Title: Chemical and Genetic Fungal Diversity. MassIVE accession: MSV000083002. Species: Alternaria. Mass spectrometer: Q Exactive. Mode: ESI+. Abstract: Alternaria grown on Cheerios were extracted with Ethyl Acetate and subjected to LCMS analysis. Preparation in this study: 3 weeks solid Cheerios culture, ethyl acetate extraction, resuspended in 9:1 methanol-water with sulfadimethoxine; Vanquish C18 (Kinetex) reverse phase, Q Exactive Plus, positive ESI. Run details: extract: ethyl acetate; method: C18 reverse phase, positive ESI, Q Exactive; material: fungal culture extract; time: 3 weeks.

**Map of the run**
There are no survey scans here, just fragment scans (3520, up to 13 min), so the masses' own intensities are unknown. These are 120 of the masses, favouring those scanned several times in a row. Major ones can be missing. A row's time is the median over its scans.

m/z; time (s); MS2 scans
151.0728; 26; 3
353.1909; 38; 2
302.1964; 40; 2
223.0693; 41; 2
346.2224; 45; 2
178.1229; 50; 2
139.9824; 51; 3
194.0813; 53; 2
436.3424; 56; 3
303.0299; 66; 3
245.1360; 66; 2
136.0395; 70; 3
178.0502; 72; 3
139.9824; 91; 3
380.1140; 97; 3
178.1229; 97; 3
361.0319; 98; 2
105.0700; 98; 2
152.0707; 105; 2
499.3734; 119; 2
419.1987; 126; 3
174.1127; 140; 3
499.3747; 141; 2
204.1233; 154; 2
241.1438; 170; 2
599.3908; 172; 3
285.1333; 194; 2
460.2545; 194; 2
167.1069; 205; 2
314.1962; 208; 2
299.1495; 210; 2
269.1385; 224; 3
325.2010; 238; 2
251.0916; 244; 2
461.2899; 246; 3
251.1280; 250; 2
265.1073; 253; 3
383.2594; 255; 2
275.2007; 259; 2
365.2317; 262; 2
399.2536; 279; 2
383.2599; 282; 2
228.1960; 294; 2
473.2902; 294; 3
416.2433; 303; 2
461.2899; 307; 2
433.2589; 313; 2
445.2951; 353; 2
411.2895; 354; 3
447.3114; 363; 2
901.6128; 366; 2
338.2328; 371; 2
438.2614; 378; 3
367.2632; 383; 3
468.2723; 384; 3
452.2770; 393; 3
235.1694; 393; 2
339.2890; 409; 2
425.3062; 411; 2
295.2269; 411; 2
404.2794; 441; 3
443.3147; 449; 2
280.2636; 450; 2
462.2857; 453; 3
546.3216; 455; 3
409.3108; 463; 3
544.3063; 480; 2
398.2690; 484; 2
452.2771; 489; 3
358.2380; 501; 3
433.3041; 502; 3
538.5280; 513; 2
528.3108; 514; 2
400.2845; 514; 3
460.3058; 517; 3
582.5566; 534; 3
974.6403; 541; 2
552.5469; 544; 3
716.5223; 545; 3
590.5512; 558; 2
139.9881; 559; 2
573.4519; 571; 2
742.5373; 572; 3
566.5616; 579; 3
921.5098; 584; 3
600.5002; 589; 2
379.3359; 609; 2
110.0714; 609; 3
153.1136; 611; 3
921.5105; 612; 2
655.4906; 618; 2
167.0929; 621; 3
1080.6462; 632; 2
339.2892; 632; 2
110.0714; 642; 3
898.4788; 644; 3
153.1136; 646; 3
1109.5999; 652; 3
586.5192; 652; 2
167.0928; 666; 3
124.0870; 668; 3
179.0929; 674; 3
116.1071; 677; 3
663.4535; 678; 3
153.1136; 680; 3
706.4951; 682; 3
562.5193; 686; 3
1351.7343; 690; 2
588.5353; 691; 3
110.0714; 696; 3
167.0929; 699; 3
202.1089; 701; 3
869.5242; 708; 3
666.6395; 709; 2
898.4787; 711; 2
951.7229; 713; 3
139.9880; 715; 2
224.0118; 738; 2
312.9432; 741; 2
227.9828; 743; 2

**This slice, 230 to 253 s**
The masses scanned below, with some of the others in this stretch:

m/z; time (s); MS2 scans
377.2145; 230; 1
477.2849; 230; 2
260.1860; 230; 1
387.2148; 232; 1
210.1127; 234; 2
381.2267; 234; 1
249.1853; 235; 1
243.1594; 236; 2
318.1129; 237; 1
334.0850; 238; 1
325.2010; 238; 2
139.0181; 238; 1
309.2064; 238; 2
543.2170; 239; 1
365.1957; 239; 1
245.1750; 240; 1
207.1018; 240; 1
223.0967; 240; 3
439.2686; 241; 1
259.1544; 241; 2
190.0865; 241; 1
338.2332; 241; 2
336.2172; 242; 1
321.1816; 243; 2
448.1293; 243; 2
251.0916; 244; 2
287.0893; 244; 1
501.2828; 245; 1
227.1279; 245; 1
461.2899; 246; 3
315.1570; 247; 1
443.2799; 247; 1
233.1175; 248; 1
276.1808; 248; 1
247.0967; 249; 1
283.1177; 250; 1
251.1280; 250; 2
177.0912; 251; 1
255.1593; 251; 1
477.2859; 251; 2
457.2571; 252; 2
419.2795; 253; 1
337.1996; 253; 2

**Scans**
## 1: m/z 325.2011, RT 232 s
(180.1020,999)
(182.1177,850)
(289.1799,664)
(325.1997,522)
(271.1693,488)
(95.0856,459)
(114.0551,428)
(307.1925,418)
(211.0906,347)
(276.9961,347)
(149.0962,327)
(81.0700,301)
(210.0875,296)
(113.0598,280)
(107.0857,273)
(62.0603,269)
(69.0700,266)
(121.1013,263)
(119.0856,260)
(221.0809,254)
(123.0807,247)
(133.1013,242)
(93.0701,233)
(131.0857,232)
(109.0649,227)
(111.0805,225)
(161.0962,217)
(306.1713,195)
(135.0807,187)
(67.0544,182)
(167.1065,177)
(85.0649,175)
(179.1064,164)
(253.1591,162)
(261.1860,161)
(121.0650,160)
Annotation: Composition C18H29O5+; not identified further. Estimated probability 1.00.
Annotated peaks: m/z 67.0544 C5H7+; m/z 69.0700 C5H9+; m/z 81.0700 C6H9+; m/z 85.0649 C5H9O+; m/z 93.0701 C7H9+; m/z 95.0856 C7H11+; m/z 107.0857 C8H11+; m/z 109.0649 C7H9O+; m/z 111.0805 C7H11O+; m/z 113.0598 C6H9O2+; m/z 119.0856 C9H11+; m/z 121.0650 C8H9O+; m/z 123.0807 C8H11O+; m/z 131.0857 C10H11+ loss of C8H18O5; m/z 133.1013 C10H13+ loss of C8H16O5; m/z 135.0807 C9H11O+ loss of C9H18O4; m/z 149.0962 C10H13O+ loss of C8H16O4; m/z 161.0962 C11H13O+ loss of C7H16O4; m/z 167.1065 C10H15O2+ loss of C8H14O3; m/z 179.1064 C11H15O2+ loss of C7H14O3; m/z 253.1591 C18H21O+; m/z 261.1860 C17H25O2+ loss of CH2O2 + H2O; m/z 271.1693 C18H23O2+ loss of 3 H2O; m/z 289.1799 C18H25O3+ loss of 2 H2O; m/z 325.1997 C18H29O5+ (precursor)

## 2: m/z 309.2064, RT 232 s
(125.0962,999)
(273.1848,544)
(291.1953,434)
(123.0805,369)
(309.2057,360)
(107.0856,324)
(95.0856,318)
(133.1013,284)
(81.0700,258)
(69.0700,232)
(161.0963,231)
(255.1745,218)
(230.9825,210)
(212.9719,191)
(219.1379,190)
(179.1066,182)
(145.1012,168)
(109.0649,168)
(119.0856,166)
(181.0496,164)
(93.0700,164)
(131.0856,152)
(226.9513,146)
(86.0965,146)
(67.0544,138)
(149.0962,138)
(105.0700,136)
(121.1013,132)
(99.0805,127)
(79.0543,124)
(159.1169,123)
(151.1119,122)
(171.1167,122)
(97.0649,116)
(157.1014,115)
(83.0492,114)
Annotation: Losses from the precursor: H2O to 291.1953, 2 H2O to 273.1848, 3 H2O to 255.1745. Small ions: 159.1169 C12H15+, 151.1119 C10H15O+, 149.0962 C10H13O+, 145.1012 C11H13+, 133.1013 C10H13+, 131.0856 C10H11+, 125.0962 C8H13O+, 123.0805 C8H11O+, 119.0856 C9H11+, 109.0649 C7H9O+, 107.0856 C8H11+, 105.0700 C8H9+, 99.0805 C6H11O+, 97.0649 C6H9O+, 95.0856 C7H11+, 93.0700 C7H9+, 86.0965 C5H12N+, 83.0492 C5H7O+, 81.0700 C6H9+, 79.0543 C6H7+, 69.0700 C5H9+, 67.0544 C5H7+.

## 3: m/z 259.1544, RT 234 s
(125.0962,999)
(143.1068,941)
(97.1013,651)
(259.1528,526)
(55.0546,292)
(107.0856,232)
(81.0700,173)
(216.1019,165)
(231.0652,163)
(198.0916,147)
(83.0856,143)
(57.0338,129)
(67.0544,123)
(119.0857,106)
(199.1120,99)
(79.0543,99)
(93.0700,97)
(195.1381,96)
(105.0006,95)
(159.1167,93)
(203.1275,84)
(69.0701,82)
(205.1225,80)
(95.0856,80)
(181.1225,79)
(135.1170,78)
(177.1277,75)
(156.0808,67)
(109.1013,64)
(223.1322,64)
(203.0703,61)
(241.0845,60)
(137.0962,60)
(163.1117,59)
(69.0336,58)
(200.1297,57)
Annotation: Composition C13H23O5+; not identified further. Estimated probability 1.00.
Annotated peaks: m/z 55.0546 C4H7+; m/z 57.0338 C3H5O+; m/z 67.0544 C5H7+ loss of C8H16O5; m/z 69.0336 C4H5O+ loss of C9H18O4; m/z 69.0701 C5H9+ loss of C8H14O5; m/z 79.0543 C6H7+ loss of C7H16O5; m/z 81.0700 C6H9+ loss of C7H14O5; m/z 83.0856 C6H11+ loss of C7H12O5; m/z 93.0700 C7H9+ loss of C6H14O5; m/z 95.0856 C7H11+ loss of C6H12O5; m/z 97.1013 C7H13+ loss of C6H10O5; m/z 107.0856 C8H11+ loss of C5H12O5; m/z 109.1013 C8H13+ loss of C5H10O5; m/z 119.0857 C9H11+; m/z 125.0962 C8H13O+ loss of C5H10O4; m/z 135.1170 C10H15+ loss of C3H8O5; m/z 137.0962 C9H13O+ loss of C4H10O4; m/z 143.1068 C8H15O2+ loss of C5H8O3; m/z 159.1167 C12H15+; m/z 163.1117 C11H15O+; m/z 177.1277 C12H17O+; m/z 181.1225 C11H17O2+ loss of C2H6O3; m/z 195.1381 C12H19O2+ loss of CH2O2 + H2O; m/z 203.1275 C10H19O4+ loss of C3H4O; m/z 205.1225 C13H17O2+ loss of 3 H2O; m/z 223.1322 C13H19O3+ loss of 2 H2O; m/z 259.1528 C13H23O5+ (precursor)

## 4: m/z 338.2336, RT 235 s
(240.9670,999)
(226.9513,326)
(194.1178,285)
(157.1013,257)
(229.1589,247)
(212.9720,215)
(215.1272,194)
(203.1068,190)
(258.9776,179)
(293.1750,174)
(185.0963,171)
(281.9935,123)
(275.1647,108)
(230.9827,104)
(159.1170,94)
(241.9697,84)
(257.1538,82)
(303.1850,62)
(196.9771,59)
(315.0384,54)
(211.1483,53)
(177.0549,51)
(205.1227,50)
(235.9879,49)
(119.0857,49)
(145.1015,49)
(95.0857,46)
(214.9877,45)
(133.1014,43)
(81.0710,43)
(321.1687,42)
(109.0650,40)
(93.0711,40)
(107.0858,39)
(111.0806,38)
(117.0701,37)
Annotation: Composition C19H32NO4+; not identified further. Much of the strong signal is not assigned to this ion.

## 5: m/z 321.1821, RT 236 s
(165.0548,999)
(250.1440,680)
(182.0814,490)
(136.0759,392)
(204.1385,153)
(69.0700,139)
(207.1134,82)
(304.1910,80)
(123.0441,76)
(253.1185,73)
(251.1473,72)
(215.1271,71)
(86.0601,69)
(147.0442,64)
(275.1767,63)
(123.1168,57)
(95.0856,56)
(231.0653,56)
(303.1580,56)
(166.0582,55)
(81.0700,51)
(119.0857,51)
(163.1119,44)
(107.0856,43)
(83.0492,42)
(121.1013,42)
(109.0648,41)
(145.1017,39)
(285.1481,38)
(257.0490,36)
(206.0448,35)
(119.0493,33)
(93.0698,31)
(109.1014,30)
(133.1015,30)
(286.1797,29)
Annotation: Likely formula C17H24N2O4 ([M+H]+, ion C17H25N2O4+). Estimated probability 0.77.
Ranked candidates for C17H24N2O4 [M+H]+: 15% CC(C)=CCOc1ccc(CC(NC(=O)C(C)N)C(=O)O)cc1 (in silico); 85% none of these
Annotated peaks: m/z 69.0700 C5H9+; m/z 81.0700 C6H9+; m/z 83.0492 C5H7O+; m/z 86.0601 C4H8NO+; m/z 95.0856 C7H11+; m/z 107.0856 C8H11+; m/z 109.0648 C7H9O+; m/z 119.0857 C9H11+; m/z 123.0441 C7H7O2+ loss of C10H18N2O2; m/z 123.1168 C9H15+ loss of C8H10N2O4; m/z 136.0759 C8H10NO+ loss of C9H15NO3; m/z 147.0442 C9H7O2+ loss of C8H18N2O2; m/z 163.1119 C11H15O+ loss of C6H10N2O3; m/z 165.0548 C9H9O3+ loss of C8H16N2O; m/z 182.0814 C9H12NO3+ loss of C8H13NO; m/z 204.1385 C13H18NO+ loss of C4H7NO3; m/z 207.1134 C11H15N2O2+ loss of C6H10O2; m/z 215.1271 C11H19O4+ loss of C6H6N2; m/z 250.1440 C14H20NO3+ loss of C3H5NO; m/z 253.1185 C12H17N2O4+ loss of C5H8

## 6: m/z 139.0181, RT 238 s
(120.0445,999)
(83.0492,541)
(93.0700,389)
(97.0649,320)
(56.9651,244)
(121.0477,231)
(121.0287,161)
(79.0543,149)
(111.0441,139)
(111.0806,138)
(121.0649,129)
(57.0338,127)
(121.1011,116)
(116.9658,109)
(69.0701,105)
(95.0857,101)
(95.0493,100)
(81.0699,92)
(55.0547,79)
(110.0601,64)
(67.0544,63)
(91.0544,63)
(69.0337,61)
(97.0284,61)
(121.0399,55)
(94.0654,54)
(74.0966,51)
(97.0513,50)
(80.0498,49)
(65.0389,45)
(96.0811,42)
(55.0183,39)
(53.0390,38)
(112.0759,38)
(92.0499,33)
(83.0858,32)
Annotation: Probably not a sample metabolite as such: calcium adduct ion, CaC4H7N2O+. This scan alone may not settle the call. Estimated probability 0.77.

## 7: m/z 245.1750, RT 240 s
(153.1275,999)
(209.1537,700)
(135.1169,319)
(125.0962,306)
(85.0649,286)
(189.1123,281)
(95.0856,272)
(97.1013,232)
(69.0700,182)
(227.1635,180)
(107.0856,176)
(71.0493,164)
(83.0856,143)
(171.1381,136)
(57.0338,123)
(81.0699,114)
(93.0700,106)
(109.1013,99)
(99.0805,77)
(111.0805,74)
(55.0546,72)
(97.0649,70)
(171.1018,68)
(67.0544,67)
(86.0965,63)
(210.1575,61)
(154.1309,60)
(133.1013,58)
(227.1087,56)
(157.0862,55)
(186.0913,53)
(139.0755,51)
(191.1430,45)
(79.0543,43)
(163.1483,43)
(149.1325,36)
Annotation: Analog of 2-[(2R,5S)-5-[(2S)-2-hydroxybutyl]oxolan-2-yl]propanoic acid (CCC(O)CC1CCC(C(C)C(=O)O)O1); mass difference +28.0313, +C2H4. That gives C13H24O4 ([M+H]+). Treat the relationship as a lead only.
Annotated peaks: m/z 55.0546 C4H7+ loss of C9H18O4; m/z 57.0338 C3H5O+ loss of C10H20O3; m/z 67.0544 C5H7+ loss of C8H18O4; m/z 69.0700 C5H9+ loss of C8H16O4; m/z 71.0493 C4H7O+ loss of C9H18O3; m/z 79.0543 C6H7+; m/z 81.0699 C6H9+ loss of C7H16O4; m/z 83.0856 C6H11+ loss of C7H14O4; m/z 85.0649 C5H9O+ loss of C8H16O3; m/z 93.0700 C7H9+; m/z 95.0856 C7H11+ loss of C6H14O4; m/z 97.0649 C6H9O+ loss of C7H16O3; m/z 97.1013 C7H13+ loss of C6H12O4; m/z 99.0805 C6H11O+ loss of C7H14O3; m/z 107.0856 C8H11+; m/z 109.1013 C8H13+ loss of C5H12O4; m/z 111.0805 C7H11O+ loss of C6H14O3; m/z 125.0962 C8H13O+ loss of C5H12O3; m/z 133.1013 C10H13+; m/z 135.1169 C10H15+; m/z 149.1325 C11H17+; m/z 153.1275 C10H17O+ loss of C3H8O3; m/z 163.1483 C12H19+; m/z 171.1018 C9H15O3+ loss of C4H10O; m/z 171.1381 C10H19O2+ loss of C3H6O2; m/z 191.1430 C13H19O+ loss of 3 H2O; m/z 209.1537 C13H21O2+ loss of 2 H2O; m/z 227.1635 C13H23O3+ loss of H2O

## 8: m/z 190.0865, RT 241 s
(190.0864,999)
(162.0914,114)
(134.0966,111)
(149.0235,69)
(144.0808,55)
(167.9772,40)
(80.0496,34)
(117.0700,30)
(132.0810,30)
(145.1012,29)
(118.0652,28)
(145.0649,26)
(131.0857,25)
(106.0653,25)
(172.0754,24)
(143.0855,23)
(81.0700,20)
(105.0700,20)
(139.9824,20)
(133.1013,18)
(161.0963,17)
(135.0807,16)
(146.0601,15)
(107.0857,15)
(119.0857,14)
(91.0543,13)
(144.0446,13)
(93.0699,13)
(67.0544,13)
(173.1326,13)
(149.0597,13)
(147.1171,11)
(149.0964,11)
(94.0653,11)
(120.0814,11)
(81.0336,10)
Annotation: Composition C11H12NO2+; not identified further. Estimated probability 0.99.
Annotated peaks: m/z 67.0544 C5H7+ loss of C6H5NO2; m/z 80.0496 C5H6N+ loss of C6H6O2; m/z 81.0336 C5H5O+ loss of C6H7NO; m/z 81.0700 C6H9+ loss of C5H3NO2; m/z 91.0543 C7H7+ loss of C4H5NO2; m/z 93.0699 C7H9+ loss of C4H3NO2; m/z 94.0653 C6H8N+ loss of C5H4O2; m/z 105.0700 C8H9+ loss of C3H3NO2; m/z 106.0653 C7H8N+ loss of C4H4O2; m/z 107.0857 C8H11+ loss of C3HNO2; m/z 117.0700 C9H9+ loss of C2H3NO2; m/z 118.0652 C8H8N+ loss of C3H4O2; m/z 119.0857 C9H11+ loss of C2HNO2; m/z 120.0814 C8H10N+ loss of C3H2O2; m/z 131.0857 C10H11+ loss of CHNO2; m/z 132.0810 C9H10N+ loss of C2H2O2; m/z 134.0966 C9H12N+ loss of C2O2; m/z 135.0807 C9H11O+ loss of C2HNO; m/z 144.0446 C9H6NO+ loss of C2H6O; m/z 144.0808 C10H10N+ loss of CH2O2; m/z 145.0649 C10H9O+ loss of CH3NO; m/z 146.0601 C9H8NO+ loss of C2H4O; m/z 149.0597 C9H9O2+ loss of C2H3N; m/z 162.0914 C10H12NO+ loss of CO; m/z 172.0754 C11H10NO+ loss of H2O; m/z 190.0864 C11H12NO2+ (precursor)

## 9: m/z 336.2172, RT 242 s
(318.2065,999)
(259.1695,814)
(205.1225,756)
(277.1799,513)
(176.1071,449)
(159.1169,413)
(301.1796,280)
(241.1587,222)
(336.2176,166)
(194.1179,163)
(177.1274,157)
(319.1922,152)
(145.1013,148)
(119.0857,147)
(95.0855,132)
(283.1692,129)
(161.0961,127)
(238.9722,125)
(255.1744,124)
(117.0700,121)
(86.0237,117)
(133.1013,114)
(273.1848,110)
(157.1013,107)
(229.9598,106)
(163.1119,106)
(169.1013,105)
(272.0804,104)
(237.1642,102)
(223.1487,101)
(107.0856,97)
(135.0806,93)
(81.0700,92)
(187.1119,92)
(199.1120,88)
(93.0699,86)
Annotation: Composition C19H30NO4+; not identified further. Estimated probability 0.99.
Annotated peaks: m/z 81.0700 C6H9+; m/z 86.0237 C3H4NO2+; m/z 93.0699 C7H9+; m/z 95.0855 C7H11+; m/z 107.0856 C8H11+; m/z 117.0700 C9H9+; m/z 119.0857 C9H11+; m/z 133.1013 C10H13+; m/z 135.0806 C9H11O+; m/z 145.1013 C11H13+ loss of C8H17NO4; m/z 157.1013 C12H13+ loss of C7H17NO4; m/z 159.1169 C12H15+ loss of C7H15NO4; m/z 161.0961 C11H13O+ loss of C8H17NO3; m/z 163.1119 C11H15O+ loss of C8H15NO3; m/z 169.1013 C13H13+; m/z 176.1071 C11H14NO+ loss of C8H16O3; m/z 177.1274 C12H17O+ loss of C7H13NO3; m/z 187.1119 C13H15O+ loss of C6H15NO3; m/z 194.1179 C11H16NO2+ loss of C8H14O2; m/z 205.1225 C13H17O2+ loss of C6H13NO2; m/z 223.1487 C17H19+; m/z 237.1642 C18H21+; m/z 241.1587 C17H21O+; m/z 255.1744 C18H23O+; m/z 259.1695 C17H23O2+ loss of C2H7NO2; m/z 273.1848 C18H25O2+ loss of CH5NO2; m/z 277.1799 C17H25O3+ loss of C2H5NO; m/z 283.1692 C19H23O2+ loss of 2 H2O + NH3; m/z 301.1796 C19H25O3+ loss of H2O + NH3; m/z 318.2065 C19H28NO3+ loss of H2O; m/z 336.2176 C19H30NO4+ (precursor)

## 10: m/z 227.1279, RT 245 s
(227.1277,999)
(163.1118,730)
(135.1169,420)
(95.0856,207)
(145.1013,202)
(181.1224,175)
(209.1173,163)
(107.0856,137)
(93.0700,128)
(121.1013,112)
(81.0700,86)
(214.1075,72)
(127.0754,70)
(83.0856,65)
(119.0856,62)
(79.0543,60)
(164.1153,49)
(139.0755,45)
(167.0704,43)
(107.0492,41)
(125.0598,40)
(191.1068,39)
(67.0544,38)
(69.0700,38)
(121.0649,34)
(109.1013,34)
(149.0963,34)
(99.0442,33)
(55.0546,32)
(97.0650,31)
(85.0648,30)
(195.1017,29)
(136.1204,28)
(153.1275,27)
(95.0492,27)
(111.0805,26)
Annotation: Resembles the [M+H]+ spectrum of Dodecanedioic acid (O=C(O)CCCCCCCCCCC(=O)O, m/z 231.1591); the precursor differs by -H4. Ion C12H19O4+, neutral C12H18O4. The link is tentative.
Annotated peaks: m/z 55.0546 C4H7+ loss of C8H12O4; m/z 67.0544 C5H7+ loss of C7H12O4; m/z 69.0700 C5H9+ loss of C7H10O4; m/z 79.0543 C6H7+ loss of C6H12O4; m/z 81.0700 C6H9+ loss of C6H10O4; m/z 83.0856 C6H11+ loss of C6H8O4; m/z 85.0648 C5H9O+ loss of C7H10O3; m/z 93.0700 C7H9+ loss of C5H10O4; m/z 95.0492 C6H7O+ loss of C6H12O3; m/z 95.0856 C7H11+ loss of C5H8O4; m/z 97.0650 C6H9O+ loss of C6H10O3; m/z 107.0492 C7H7O+ loss of C5H12O3; m/z 107.0856 C8H11+ loss of C4H8O4; m/z 109.1013 C8H13+ loss of C4H6O4; m/z 111.0805 C7H11O+ loss of C5H8O3; m/z 119.0856 C9H11+ loss of C3H8O4; m/z 121.0649 C8H9O+ loss of C4H10O3; m/z 125.0598 C7H9O2+ loss of C5H10O2; m/z 135.1169 C10H15+ loss of C2H4O4; m/z 145.1013 C11H13+; m/z 163.1118 C11H15O+ loss of CH2O2 + H2O; m/z 181.1224 C11H17O2+ loss of CH2O2; m/z 191.1068 C12H15O2+ loss of 2 H2O; m/z 209.1173 C12H17O3+ loss of H2O; m/z 227.1277 C12H19O4+ (precursor)

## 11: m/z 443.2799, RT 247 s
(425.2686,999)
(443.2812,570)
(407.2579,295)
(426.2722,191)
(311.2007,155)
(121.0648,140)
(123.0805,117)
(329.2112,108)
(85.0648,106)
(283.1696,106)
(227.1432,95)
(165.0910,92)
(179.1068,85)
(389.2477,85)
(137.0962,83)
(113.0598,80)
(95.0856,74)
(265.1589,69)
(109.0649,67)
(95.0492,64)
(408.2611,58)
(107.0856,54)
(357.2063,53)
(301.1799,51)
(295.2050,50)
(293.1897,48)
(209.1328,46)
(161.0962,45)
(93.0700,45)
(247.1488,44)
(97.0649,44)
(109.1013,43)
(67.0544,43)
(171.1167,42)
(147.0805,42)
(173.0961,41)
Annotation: Composition C27H39O5+; not identified further. Estimated probability 1.00.
Annotated peaks: m/z 67.0544 C5H7+; m/z 85.0648 C5H9O+; m/z 93.0700 C7H9+; m/z 95.0492 C6H7O+; m/z 95.0856 C7H11+; m/z 97.0649 C6H9O+; m/z 107.0856 C8H11+; m/z 109.0649 C7H9O+; m/z 109.1013 C8H13+; m/z 113.0598 C6H9O2+; m/z 121.0648 C8H9O+; m/z 123.0805 C8H11O+; m/z 137.0962 C9H13O+; m/z 147.0805 C10H11O+; m/z 161.0962 C11H13O+; m/z 165.0910 C10H13O2+; m/z 171.1167 C13H15+; m/z 173.0961 C12H13O+; m/z 179.1068 C11H15O2+; m/z 209.1328 C16H17+; m/z 227.1432 C16H19O+; m/z 265.1589 C19H21O+ loss of C8H18O4; m/z 283.1696 C19H23O2+ loss of C8H16O3; m/z 293.1897 C21H25O+ loss of C6H14O4; m/z 295.2050 C21H27O+ loss of C6H12O4; m/z 301.1799 C19H25O3+ loss of C8H14O2; m/z 311.2007 C21H27O2+ loss of C6H12O3; m/z 329.2112 C21H29O3+ loss of C6H10O2; m/z 357.2063 C22H29O4+ loss of C5H10O; m/z 389.2477 C27H33O2+ loss of 3 H2O; m/z 407.2579 C27H35O3+ loss of 2 H2O; m/z 425.2686 C27H37O4+ loss of H2O; m/z 443.2812 C27H39O5+ (precursor)

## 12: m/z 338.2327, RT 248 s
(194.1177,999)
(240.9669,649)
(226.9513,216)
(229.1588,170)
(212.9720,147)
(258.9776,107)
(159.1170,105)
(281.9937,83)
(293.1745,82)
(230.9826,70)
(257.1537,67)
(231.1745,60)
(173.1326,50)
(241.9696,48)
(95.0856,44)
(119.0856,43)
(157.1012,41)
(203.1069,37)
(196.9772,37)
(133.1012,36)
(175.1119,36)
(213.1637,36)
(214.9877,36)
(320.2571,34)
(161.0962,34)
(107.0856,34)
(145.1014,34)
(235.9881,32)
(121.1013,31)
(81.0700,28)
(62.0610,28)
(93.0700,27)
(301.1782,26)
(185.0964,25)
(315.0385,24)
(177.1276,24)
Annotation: Composition C19H32NO4+; not identified further. Estimated probability 0.90.
Annotated peaks: m/z 95.0856 C7H11+; m/z 119.0856 C9H11+; m/z 157.1012 C12H13+; m/z 159.1170 C12H15+ loss of C7H17NO4; m/z 173.1326 C13H17+ loss of C6H15NO4; m/z 194.1177 C11H16NO2+ loss of C8H16O2; m/z 229.1588 C16H21O+; m/z 231.1745 C16H23O+ loss of C3H9NO3; m/z 257.1537 C17H21O2+; m/z 293.1745 C17H25O4+ loss of C2H7N

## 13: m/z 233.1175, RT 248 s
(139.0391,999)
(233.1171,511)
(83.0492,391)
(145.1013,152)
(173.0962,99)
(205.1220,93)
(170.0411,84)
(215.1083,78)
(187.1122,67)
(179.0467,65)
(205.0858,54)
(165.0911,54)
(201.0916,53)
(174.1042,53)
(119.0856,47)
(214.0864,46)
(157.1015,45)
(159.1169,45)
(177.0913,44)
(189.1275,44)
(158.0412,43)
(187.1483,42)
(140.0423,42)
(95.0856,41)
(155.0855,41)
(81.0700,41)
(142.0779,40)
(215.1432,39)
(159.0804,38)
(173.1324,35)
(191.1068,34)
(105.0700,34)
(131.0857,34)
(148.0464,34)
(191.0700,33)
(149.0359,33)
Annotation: Composition C14H17O3+; not identified further. Estimated probability 1.00.
Annotated peaks: m/z 81.0700 C6H9+ loss of C8H8O3; m/z 83.0492 C5H7O+ loss of C9H10O2; m/z 95.0856 C7H11+ loss of C7H6O3; m/z 119.0856 C9H11+ loss of C5H6O3; m/z 139.0391 C7H7O3+ loss of C7H10; m/z 145.1013 C11H13+ loss of C3H4O3; m/z 155.0855 C12H11+ loss of C2H6O3; m/z 157.1015 C12H13+ loss of C2H4O3; m/z 159.1169 C12H15+ loss of C2H2O3; m/z 165.0911 C10H13O2+ loss of C4H4O; m/z 173.0962 C12H13O+ loss of C2H4O2; m/z 177.0913 C11H13O2+ loss of C3H4O; m/z 187.1122 C13H15O+ loss of CH2O2; m/z 189.1275 C13H17O+ loss of CO2; m/z 201.0916 C13H13O2+ loss of CH4O; m/z 205.0858 C12H13O3+ loss of C2H4; m/z 205.1220 C13H17O2+ loss of CO; m/z 233.1171 C14H17O3+ (precursor)

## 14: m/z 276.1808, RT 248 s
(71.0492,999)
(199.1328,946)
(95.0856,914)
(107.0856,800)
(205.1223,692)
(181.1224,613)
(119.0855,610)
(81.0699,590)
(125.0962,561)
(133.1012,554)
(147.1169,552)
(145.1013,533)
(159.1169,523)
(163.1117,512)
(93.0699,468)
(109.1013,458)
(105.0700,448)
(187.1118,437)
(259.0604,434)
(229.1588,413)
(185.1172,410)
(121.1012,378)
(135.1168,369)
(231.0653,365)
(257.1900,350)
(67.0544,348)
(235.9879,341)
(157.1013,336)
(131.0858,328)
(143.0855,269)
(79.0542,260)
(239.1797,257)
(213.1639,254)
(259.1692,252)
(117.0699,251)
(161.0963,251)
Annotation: Likely formula C13H22O5 ([M+NH4]+, ion C13H26NO5+). Estimated probability 0.93.
Annotated peaks: m/z 67.0544 C5H7+; m/z 71.0492 C4H7O+; m/z 79.0542 C6H7+; m/z 81.0699 C6H9+ loss of C7H17NO5; m/z 93.0699 C7H9+; m/z 95.0856 C7H11+ loss of C6H15NO5; m/z 105.0700 C8H9+; m/z 107.0856 C8H11+; m/z 109.1013 C8H13+ loss of C5H13NO5; m/z 117.0699 C9H9+; m/z 119.0855 C9H11+; m/z 125.0962 C8H13O+ loss of C5H13NO4; m/z 131.0858 C10H11+; m/z 133.1012 C10H13+; m/z 135.1168 C10H15+; m/z 143.0855 C11H11+; m/z 145.1013 C11H13+; m/z 147.1169 C11H15+; m/z 157.1013 C12H13+; m/z 159.1169 C12H15+; m/z 161.0963 C11H13O+; m/z 163.1117 C11H15O+; m/z 181.1224 C11H17O2+; m/z 185.1172 C10H17O3+ loss of C3H9NO2; m/z 187.1118 C13H15O+; m/z 199.1328 C11H19O3+ loss of C2H7NO2; m/z 205.1223 C13H17O2+

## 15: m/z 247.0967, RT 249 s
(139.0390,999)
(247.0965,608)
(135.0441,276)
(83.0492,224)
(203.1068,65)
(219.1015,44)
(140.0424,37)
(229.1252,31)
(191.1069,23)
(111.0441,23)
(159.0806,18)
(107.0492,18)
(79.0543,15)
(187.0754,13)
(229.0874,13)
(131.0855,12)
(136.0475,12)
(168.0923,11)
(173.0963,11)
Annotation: Composition C14H15O4+; not identified further. Estimated probability 1.00.
Ranked candidates: 7% COc1cc(-c2c(C)cccc2O)oc(=O)c1C as [M+H]+ (in silico); 6% Infectopyrone, COc1cc(C(C)=CC(C)=CC(=O)O)oc(=O)c1C as [M+H-H2O]+; 3% COc1cc(=O)oc(C=CC=CC=CC=O)c1C as [M+H]+ (in silico); 84% none of these
Annotated peaks: m/z 83.0492 C5H7O+ loss of C9H8O3; m/z 135.0441 C8H7O2+ loss of C6H8O2; m/z 139.0390 C7H7O3+ loss of C7H8O; m/z 203.1068 C13H15O2+ loss of CO2; m/z 219.1015 C13H15O3+ loss of CO; m/z 247.0965 C14H15O4+ (precursor)

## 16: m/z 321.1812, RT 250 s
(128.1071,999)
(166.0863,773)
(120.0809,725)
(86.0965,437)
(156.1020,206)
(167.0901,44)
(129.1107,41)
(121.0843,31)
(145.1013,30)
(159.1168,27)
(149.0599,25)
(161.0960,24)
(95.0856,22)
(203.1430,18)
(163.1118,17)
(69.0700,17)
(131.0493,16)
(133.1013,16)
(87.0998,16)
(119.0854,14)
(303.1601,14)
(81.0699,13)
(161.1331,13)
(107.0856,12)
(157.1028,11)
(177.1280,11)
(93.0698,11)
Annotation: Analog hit: Valylphenylalanine | CC(C)C(N)C(=O)NC(Cc1ccccc1)C(=O)O | [M+H]+ | delta +56.0262 | +C3H4O. Ion C17H25N2O4+, neutral C17H24N2O4. The scaffold is a hypothesis.
Annotated peaks: m/z 81.0699 C6H9+; m/z 93.0698 C7H9+; m/z 120.0809 C8H10N+; m/z 128.1071 C7H14NO+ loss of C10H11NO3; m/z 131.0493 C9H7O+ loss of C8H18N2O3; m/z 149.0599 C9H9O2+ loss of C8H16N2O2; m/z 161.0960 C11H13O+ loss of C6H12N2O3; m/z 166.0863 C9H12NO2+ loss of C8H13NO2

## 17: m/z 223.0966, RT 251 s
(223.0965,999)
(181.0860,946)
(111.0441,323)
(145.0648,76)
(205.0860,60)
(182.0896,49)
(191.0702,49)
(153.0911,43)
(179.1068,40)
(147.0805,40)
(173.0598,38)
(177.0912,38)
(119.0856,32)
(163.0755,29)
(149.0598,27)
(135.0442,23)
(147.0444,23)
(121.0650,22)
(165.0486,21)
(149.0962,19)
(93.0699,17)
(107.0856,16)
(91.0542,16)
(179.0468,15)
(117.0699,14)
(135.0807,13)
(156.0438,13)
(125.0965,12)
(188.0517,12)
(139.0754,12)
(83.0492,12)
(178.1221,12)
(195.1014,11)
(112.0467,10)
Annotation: Composition C12H15O4+; not identified further. Estimated probability 1.00.
Annotated peaks: m/z 111.0441 C6H7O2+ loss of C6H8O2; m/z 145.0648 C10H9O+ loss of C2H6O3; m/z 147.0805 C10H11O+ loss of C2H4O3; m/z 153.0911 C9H13O2+ loss of C3H2O2; m/z 173.0598 C11H9O2+; m/z 177.0912 C11H13O2+ loss of CH2O2; m/z 179.1068 C11H15O2+ loss of CO2; m/z 181.0860 C10H13O3+ loss of C2H2O; m/z 191.0702 C11H11O3+ loss of CH4O; m/z 205.0860 C12H13O3+ loss of H2O; m/z 223.0965 C12H15O4+ (precursor)

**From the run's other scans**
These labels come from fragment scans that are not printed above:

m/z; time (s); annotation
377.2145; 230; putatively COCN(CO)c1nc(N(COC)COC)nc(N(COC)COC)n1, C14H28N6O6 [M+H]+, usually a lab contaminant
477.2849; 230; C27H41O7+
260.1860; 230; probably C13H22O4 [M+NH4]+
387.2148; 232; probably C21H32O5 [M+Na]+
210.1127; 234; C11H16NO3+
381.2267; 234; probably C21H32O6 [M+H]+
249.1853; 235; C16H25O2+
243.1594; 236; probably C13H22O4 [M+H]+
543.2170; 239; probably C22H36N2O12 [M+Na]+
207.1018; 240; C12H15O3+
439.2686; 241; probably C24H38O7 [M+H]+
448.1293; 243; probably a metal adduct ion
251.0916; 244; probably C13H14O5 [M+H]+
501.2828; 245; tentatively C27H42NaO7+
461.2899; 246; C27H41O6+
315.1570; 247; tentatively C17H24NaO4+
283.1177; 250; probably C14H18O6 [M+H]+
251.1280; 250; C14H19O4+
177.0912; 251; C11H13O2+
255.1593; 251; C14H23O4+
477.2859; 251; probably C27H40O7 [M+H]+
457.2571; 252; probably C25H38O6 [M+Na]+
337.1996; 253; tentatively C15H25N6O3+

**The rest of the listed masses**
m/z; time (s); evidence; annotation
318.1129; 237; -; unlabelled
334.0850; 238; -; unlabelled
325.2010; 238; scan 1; C18H29O5+
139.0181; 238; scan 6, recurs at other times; probably a calcium adduct ion (perhaps background, or a peak's tail)
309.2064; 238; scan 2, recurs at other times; unlabelled (perhaps background, or a peak's tail)
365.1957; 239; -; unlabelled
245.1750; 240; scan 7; probably C13H24O4 [M+H]+
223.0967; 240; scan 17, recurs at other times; C12H15O4+ (perhaps background, or a peak's tail)
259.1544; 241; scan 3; C13H23O5+
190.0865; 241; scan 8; C11H12NO2+
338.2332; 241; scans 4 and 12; probably C19H32NO4+ (the spectrum may be mixed)
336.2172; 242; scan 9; C19H30NO4+
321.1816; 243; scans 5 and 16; probably C17H24N2O4 [M+H]+
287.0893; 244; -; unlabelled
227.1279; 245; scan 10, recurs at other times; probably C12H18O4 [M+H]+ (perhaps background, or a peak's tail)
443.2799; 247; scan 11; C27H39O5+
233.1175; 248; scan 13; C14H17O3+
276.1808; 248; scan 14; probably C13H22O5 [M+NH4]+
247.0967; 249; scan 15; C14H15O4+
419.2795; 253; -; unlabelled